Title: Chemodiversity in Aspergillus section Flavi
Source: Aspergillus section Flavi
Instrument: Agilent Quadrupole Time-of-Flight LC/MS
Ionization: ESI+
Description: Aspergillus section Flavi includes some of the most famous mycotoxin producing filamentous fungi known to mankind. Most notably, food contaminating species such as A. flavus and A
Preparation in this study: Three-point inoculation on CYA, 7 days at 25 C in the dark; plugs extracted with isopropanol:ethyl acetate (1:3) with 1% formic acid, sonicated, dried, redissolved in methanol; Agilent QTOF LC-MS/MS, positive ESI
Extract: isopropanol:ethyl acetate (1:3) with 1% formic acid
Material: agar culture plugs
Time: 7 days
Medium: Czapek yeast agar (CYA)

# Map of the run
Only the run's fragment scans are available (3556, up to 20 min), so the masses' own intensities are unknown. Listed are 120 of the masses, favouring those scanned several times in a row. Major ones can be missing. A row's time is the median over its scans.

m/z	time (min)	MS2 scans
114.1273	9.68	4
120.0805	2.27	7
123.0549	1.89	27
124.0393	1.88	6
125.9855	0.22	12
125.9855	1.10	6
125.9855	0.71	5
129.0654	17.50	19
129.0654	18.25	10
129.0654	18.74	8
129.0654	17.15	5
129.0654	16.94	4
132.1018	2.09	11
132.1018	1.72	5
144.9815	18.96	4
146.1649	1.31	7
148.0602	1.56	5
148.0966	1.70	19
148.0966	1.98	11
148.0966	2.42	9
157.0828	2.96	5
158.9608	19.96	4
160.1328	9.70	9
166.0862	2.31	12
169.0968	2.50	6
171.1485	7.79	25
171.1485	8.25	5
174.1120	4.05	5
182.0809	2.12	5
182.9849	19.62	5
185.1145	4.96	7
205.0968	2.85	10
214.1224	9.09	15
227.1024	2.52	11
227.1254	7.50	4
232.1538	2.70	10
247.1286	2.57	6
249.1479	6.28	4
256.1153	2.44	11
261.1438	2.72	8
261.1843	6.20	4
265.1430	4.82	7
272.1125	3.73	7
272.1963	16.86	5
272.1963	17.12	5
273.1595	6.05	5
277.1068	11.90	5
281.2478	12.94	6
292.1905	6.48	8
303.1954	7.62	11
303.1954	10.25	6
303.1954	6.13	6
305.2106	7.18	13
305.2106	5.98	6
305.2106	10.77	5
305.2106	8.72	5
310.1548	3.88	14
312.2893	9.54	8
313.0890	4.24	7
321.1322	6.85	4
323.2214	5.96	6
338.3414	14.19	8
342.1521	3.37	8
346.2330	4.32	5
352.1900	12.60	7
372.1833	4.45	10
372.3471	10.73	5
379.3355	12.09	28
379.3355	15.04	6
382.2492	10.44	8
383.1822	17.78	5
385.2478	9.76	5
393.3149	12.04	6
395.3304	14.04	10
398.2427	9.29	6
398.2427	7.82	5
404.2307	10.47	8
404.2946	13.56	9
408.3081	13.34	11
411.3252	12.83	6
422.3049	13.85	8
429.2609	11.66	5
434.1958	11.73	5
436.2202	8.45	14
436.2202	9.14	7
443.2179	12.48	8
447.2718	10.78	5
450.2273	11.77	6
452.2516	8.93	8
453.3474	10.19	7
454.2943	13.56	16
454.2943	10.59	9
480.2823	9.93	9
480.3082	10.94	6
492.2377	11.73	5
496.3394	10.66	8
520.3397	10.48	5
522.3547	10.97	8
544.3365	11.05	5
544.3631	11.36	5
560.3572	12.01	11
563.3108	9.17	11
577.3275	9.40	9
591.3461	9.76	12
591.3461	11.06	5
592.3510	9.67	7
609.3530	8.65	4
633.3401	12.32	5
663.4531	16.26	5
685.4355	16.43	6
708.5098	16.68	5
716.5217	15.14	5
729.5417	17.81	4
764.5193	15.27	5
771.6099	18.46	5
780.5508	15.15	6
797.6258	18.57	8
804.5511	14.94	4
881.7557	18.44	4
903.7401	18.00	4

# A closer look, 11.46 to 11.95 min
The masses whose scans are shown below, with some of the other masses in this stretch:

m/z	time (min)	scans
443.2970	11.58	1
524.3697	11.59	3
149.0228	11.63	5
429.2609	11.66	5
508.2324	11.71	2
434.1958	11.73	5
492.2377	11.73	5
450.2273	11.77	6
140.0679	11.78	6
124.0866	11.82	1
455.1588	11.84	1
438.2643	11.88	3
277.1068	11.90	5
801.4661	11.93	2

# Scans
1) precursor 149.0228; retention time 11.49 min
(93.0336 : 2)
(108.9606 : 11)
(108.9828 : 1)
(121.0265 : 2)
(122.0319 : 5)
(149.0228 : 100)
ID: Ion formula probably C8H5O3+.

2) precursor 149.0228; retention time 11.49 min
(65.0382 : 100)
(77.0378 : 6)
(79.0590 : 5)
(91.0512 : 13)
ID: Ion formula C8H5O3+; adduct and structure open.
Assigned peaks:
- 77.0378 C6H5+ (loss of C2O3)
- 65.0382 C5H5+ (loss of C3O3)

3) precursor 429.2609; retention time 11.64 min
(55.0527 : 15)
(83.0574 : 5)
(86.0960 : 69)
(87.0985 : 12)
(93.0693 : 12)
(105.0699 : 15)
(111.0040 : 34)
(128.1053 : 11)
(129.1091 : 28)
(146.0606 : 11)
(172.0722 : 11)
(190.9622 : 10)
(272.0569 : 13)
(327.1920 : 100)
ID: Low-mass fragments fit 105.0699 C8H9+, 93.0693 C7H9+, 86.0960 C5H12N+. Possible markers: 86.0960 (leucine or isoleucine immonium).

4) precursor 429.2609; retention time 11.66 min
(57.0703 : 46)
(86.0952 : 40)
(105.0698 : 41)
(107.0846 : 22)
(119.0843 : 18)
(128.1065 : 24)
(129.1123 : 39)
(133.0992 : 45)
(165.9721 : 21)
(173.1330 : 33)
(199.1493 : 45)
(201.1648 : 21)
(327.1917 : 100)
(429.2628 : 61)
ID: Low-mass fragments fit 128.1065 C7H14NO+, 105.0698 C8H9+, 57.0703 C4H9+.

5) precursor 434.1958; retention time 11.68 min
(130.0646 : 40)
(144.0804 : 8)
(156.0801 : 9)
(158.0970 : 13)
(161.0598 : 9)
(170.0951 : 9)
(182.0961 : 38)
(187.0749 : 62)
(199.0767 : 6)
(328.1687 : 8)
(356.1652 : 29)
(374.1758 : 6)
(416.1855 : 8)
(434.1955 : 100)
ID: Ion formula probably C26H28NO5+.
Assigned peaks:
- 434.1955 C26H28NO5+ (precursor)
- 416.1855 C26H26NO4+ (loss of H2O)
- 328.1687 C23H22NO+
- 187.0749 C12H11O2+
- 182.0961 C13H12N+
- 170.0951 C12H12N+
- 161.0598 C10H9O2+
- 158.0970 C11H12N+
- 156.0801 C11H10N+
- 144.0804 C10H10N+
- 130.0646 C9H8N+

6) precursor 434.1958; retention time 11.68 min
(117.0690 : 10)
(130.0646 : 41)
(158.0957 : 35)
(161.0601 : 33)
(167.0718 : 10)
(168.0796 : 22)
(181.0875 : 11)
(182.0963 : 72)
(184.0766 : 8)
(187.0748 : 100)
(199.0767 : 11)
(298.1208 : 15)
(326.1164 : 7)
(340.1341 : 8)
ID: Ion formula probably C26H28NO5+. This scan alone may not settle the call.
Assigned peaks:
- 298.1208 C21H16NO+
- 187.0748 C12H11O2+
- 182.0963 C13H12N+
- 181.0875 C13H11N+•
- 168.0796 C12H10N+
- 167.0718 C12H9N+•
- 161.0601 C10H9O2+
- 158.0957 C11H12N+
- 130.0646 C9H8N+
- 117.0690 C9H9+

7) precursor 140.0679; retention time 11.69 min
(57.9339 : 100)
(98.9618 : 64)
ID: Ion formula probably C5H11NNaO2+. This scan alone may not settle the call. Much of the strong signal is not assigned to this ion.

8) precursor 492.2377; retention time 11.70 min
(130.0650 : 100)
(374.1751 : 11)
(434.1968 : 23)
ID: Candidate ion formulas, none certain: C29H34NO6+, score 0.88. Assuming C29H34NO6+: fragments: 434.1968 C26H28NO5+, 374.1751 C24H24NO3+, 130.0650 C9H8N+.

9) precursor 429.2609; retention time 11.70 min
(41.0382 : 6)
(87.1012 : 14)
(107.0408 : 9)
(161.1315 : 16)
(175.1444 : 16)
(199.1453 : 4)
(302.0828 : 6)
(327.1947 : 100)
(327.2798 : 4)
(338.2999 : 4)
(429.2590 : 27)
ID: Ion formula probably C24H38NaO5+.
Assigned peaks:
- 429.2590 C24H38NaO5+ (precursor)
- 327.1947 C21H27O3+
- 161.1315 C12H17+
- 41.0382 C3H5+

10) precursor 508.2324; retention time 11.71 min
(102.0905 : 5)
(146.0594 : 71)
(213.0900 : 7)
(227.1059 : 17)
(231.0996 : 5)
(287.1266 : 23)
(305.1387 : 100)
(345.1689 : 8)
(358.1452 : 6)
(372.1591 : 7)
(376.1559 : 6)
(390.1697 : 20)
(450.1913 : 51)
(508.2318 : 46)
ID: Ion formula probably C29H34NO7+.
Assigned peaks:
- 508.2318 C29H34NO7+ (precursor)
- 450.1913 C26H28NO6+ (loss of C3H6O)
- 390.1697 C24H24NO4+
- 372.1591 C24H22NO3+
- 345.1689 C20H25O5+
- 305.1387 C17H21O5+
- 287.1266 C17H19O4+
- 227.1059 C15H15O2+
- 213.0900 C14H13O2+
- 146.0594 C9H8NO+
- 102.0905 C5H12NO+

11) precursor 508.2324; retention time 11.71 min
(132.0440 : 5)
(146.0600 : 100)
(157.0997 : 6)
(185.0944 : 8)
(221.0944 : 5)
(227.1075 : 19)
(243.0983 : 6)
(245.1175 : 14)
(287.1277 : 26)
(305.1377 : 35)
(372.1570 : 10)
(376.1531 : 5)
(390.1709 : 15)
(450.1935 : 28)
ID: Ion formula probably C29H34NO7+.
Assigned peaks:
- 376.1531 C23H22NO4+
- 372.1570 C24H22NO3+
- 305.1377 C17H21O5+
- 287.1277 C17H19O4+
- 245.1175 C15H17O3+
- 146.0600 C9H8NO+
- 132.0440 C8H6NO+

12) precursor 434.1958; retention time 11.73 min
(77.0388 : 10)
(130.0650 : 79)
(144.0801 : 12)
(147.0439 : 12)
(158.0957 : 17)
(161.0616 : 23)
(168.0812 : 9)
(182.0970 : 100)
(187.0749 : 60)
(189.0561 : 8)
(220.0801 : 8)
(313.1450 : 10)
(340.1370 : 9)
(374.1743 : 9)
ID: Ion formula probably C26H28NO5+. This scan alone may not settle the call.
Assigned peaks:
- 374.1743 C24H24NO3+ (loss of C2H4O2)
- 187.0749 C12H11O2+
- 168.0812 C12H10N+
- 158.0957 C11H12N+
- 147.0439 C9H7O2+
- 144.0801 C10H10N+
- 130.0650 C9H8N+
- 77.0388 C6H5+

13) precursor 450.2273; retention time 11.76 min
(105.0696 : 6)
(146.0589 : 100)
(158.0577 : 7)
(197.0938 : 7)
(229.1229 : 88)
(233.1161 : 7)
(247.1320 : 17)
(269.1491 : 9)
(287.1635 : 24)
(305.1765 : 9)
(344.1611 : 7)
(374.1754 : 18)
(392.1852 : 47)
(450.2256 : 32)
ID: C27H32NO5+; most likely C27H31NO5 as [M+H]+. No structure assigned. Likely class: Naphthopyrans.
Assigned peaks:
- 450.2256 C27H32NO5+ (precursor)
- 392.1852 C24H26NO4+ (loss of C3H6O)
- 374.1754 C24H24NO3+ (loss of C3H8O2)
- 287.1635 C18H23O3+
- 247.1320 C15H19O3+
- 233.1161 C14H17O3+
- 146.0589 C9H8NO+
- 105.0696 C8H9+

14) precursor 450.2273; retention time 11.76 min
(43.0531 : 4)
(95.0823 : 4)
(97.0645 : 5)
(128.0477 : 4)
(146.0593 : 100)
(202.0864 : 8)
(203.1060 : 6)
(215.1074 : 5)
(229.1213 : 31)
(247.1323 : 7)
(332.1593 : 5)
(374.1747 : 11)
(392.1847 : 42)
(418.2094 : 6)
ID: C27H32NO5+; most likely C27H31NO5 as [M+H]+. No structure assigned. Likely class: Naphthopyrans.
Assigned peaks:
- 392.1847 C24H26NO4+ (loss of C3H6O)
- 374.1747 C24H24NO3+ (loss of C3H8O2)
- 247.1323 C15H19O3+
- 229.1213 C15H17O2+
- 203.1060 C13H15O2+
- 202.0864 C12H12NO2+
- 146.0593 C9H8NO+
- 97.0645 C6H9O+
- 43.0531 C3H7+

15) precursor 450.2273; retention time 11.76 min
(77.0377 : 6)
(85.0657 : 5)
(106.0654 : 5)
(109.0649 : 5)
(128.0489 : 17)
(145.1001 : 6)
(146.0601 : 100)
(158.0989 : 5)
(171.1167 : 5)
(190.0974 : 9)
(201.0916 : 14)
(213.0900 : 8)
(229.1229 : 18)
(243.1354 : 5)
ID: Ion formula C27H32NO5+; adduct and structure open. This scan alone may not settle the call.
Assigned peaks:
- 213.0900 C14H13O2+
- 171.1167 C13H15+
- 146.0601 C9H8NO+
- 145.1001 C11H13+
- 128.0489 C9H6N+
- 109.0649 C7H9O+
- 106.0654 C7H8N+
- 77.0377 C6H5+

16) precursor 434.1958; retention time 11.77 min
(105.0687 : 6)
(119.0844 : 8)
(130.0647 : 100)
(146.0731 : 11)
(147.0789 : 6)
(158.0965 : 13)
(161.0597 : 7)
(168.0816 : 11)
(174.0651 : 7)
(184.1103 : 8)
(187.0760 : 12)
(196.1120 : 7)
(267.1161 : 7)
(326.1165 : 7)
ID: Ion formula probably C26H28NO5+. This scan alone may not settle the call.
Assigned peaks:
- 267.1161 C21H15+
- 196.1120 C14H14N+
- 161.0597 C10H9O2+
- 158.0965 C11H12N+
- 146.0731 C10H10O+•
- 130.0647 C9H8N+
- 119.0844 C9H11+
- 105.0687 C8H9+

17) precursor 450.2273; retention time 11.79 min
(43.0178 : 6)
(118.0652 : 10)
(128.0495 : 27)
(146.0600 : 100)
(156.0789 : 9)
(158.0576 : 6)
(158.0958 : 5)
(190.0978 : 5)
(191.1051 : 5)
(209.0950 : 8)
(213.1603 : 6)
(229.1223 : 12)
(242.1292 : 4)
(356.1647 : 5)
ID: C27H32NO5+; most likely C27H31NO5 as [M+H]+. No structure assigned. Likely class: Naphthopyrans. This scan alone may not settle the call.
Assigned peaks:
- 356.1647 C24H22NO2+
- 229.1223 C15H17O2+
- 209.0950 C15H13O+
- 158.0958 C11H12N+
- 146.0600 C9H8NO+
- 128.0495 C9H6N+
- 118.0652 C8H8N+
- 43.0178 C2H3O+

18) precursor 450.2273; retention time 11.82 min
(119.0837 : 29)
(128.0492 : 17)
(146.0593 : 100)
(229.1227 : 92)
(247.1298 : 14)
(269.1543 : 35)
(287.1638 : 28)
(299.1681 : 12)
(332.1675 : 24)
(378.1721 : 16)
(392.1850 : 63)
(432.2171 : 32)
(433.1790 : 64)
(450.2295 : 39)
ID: Ion formula probably C27H32NO5+. This scan alone may not settle the call.

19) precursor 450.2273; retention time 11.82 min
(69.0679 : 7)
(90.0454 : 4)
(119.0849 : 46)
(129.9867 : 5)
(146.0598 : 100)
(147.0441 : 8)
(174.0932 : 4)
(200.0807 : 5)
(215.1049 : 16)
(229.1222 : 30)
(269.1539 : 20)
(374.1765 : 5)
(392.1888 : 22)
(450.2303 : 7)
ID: Ion formula probably C27H32NO5+.
Assigned peaks:
- 450.2303 C27H32NO5+ (precursor)
- 269.1539 C18H21O2+
- 229.1222 C15H17O2+
- 147.0441 C9H7O2+
- 146.0598 C9H8NO+
- 119.0849 C9H11+

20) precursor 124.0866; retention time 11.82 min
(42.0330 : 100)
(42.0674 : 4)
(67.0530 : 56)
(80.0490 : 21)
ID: C6H10N3+; most likely C6H9N3 as [M+H]+. No structure assigned.
Structure candidates for C6H9N3 [M+H]+, most likely first:
- 4,5,6,7-tetrahydro-2H-benzotriazole, C1CCc2n[nH]nc2C1, p=6%
- 3,5,6,7-tetrahydrotriazolo[1,5-a]pyridine, C1=C2CN=NN2CCC1, p=4%
- something else, p=90%
Assigned peaks:
- 80.0490 C5H6N+ (loss of CH4N2)
- 42.0330 C2H4N+ (loss of C4H6N2)

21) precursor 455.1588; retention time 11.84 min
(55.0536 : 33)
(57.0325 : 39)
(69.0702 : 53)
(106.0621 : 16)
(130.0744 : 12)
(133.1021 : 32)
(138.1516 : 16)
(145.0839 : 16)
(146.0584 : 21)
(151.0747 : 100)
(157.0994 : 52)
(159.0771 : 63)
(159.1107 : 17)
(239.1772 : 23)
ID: Low-mass fragments fit 69.0702 C5H9+, 55.0536 C4H7+.

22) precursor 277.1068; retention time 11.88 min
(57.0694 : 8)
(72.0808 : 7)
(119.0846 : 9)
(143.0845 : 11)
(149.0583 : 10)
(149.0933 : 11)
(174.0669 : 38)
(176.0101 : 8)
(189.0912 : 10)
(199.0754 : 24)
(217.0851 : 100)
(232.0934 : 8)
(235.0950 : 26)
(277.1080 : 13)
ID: C15H17O5+; most likely C15H16O5 as [M+H]+. No structure assigned.
Assigned peaks:
- 277.1080 C15H17O5+ (precursor)
- 235.0950 C13H15O4+ (loss of C2H2O)
- 217.0851 C13H13O3+ (loss of C2H4O2)
- 199.0754 C13H11O2+ (loss of C2H6O3)
- 189.0912 C12H13O2+ (loss of C3H4O3)
- 174.0669 C11H10O2+•
- 143.0845 C11H11+
- 119.0846 C9H11+
- 57.0694 C4H9+

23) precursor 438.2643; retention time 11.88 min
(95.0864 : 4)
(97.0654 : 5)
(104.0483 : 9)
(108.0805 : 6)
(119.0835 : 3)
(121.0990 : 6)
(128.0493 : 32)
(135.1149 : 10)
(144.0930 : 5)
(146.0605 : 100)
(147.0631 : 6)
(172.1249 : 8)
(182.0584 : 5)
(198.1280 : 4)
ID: Low-mass fragments fit 128.0493 C9H6N+, 108.0805 C7H10N+.

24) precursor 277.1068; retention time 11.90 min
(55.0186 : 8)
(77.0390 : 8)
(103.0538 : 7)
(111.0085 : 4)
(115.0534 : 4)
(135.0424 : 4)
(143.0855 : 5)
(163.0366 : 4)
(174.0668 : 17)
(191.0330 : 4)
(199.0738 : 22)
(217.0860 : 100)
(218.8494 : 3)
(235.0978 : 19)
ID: Ion formula C15H17O5+; adduct and structure open. This scan alone may not settle the call.
Assigned peaks:
- 217.0860 C13H13O3+ (loss of C2H4O2)
- 174.0668 C11H10O2+•
- 143.0855 C11H11+
- 103.0538 C8H7+
- 77.0390 C6H5+
- 55.0186 C3H3O+

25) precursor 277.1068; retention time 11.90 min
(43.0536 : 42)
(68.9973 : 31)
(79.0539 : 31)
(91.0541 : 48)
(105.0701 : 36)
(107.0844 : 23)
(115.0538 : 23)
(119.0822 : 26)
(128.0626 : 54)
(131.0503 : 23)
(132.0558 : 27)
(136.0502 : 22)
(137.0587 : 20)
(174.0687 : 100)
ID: Ion formula C15H17O5+; adduct and structure open.
Assigned peaks:
- 137.0587 C8H9O2+
- 132.0558 C9H8O+•
- 128.0626 C10H8+•
- 115.0538 C9H7+
- 107.0844 C8H11+
- 105.0701 C8H9+
- 91.0541 C7H7+
- 79.0539 C6H7+
- 68.9973 C3HO2+
- 43.0536 C3H7+

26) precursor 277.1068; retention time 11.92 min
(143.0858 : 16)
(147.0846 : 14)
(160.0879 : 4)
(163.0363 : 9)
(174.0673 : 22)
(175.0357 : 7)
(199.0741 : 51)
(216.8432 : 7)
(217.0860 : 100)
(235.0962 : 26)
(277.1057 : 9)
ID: C15H17O5+; most likely C15H16O5 as [M+H]+. No structure assigned.
Assigned peaks:
- 277.1057 C15H17O5+ (precursor)
- 235.0962 C13H15O4+ (loss of C2H2O)
- 217.0860 C13H13O3+ (loss of C2H4O2)
- 199.0741 C13H11O2+ (loss of C2H6O3)
- 174.0673 C11H10O2+•
- 143.0858 C11H11+

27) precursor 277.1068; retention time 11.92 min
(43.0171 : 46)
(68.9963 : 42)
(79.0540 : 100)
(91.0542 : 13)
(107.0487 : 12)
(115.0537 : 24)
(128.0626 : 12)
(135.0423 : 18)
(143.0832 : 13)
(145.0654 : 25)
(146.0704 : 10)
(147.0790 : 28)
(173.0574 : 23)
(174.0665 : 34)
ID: Ion formula C15H17O5+; adduct and structure open.
Assigned peaks:
- 174.0665 C11H10O2+•
- 128.0626 C10H8+•
- 115.0537 C9H7+
- 107.0487 C7H7O+
- 91.0542 C7H7+
- 79.0540 C6H7+
- 68.9963 C3HO2+
- 43.0171 C2H3O+

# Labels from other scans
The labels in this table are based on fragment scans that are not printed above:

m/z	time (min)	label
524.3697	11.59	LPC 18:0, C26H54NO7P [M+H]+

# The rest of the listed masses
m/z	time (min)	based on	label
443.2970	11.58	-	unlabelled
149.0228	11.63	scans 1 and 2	tentatively C8H5O3+
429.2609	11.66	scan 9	tentatively C24H38NaO5+
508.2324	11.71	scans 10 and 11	tentatively C29H34NO7+
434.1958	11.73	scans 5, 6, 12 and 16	tentatively C26H28NO5+
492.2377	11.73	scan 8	unlabelled
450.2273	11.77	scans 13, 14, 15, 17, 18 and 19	probably C27H31NO5 [M+H]+
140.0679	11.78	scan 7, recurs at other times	tentatively C5H11NNaO2+ (the spectrum may be mixed) (perhaps background, or a peak's tail)
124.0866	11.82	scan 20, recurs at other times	probably C6H9N3 [M+H]+ (perhaps background, or a peak's tail)
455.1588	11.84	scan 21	unlabelled
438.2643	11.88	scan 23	unlabelled
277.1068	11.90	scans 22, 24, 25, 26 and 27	probably C15H16O5 [M+H]+
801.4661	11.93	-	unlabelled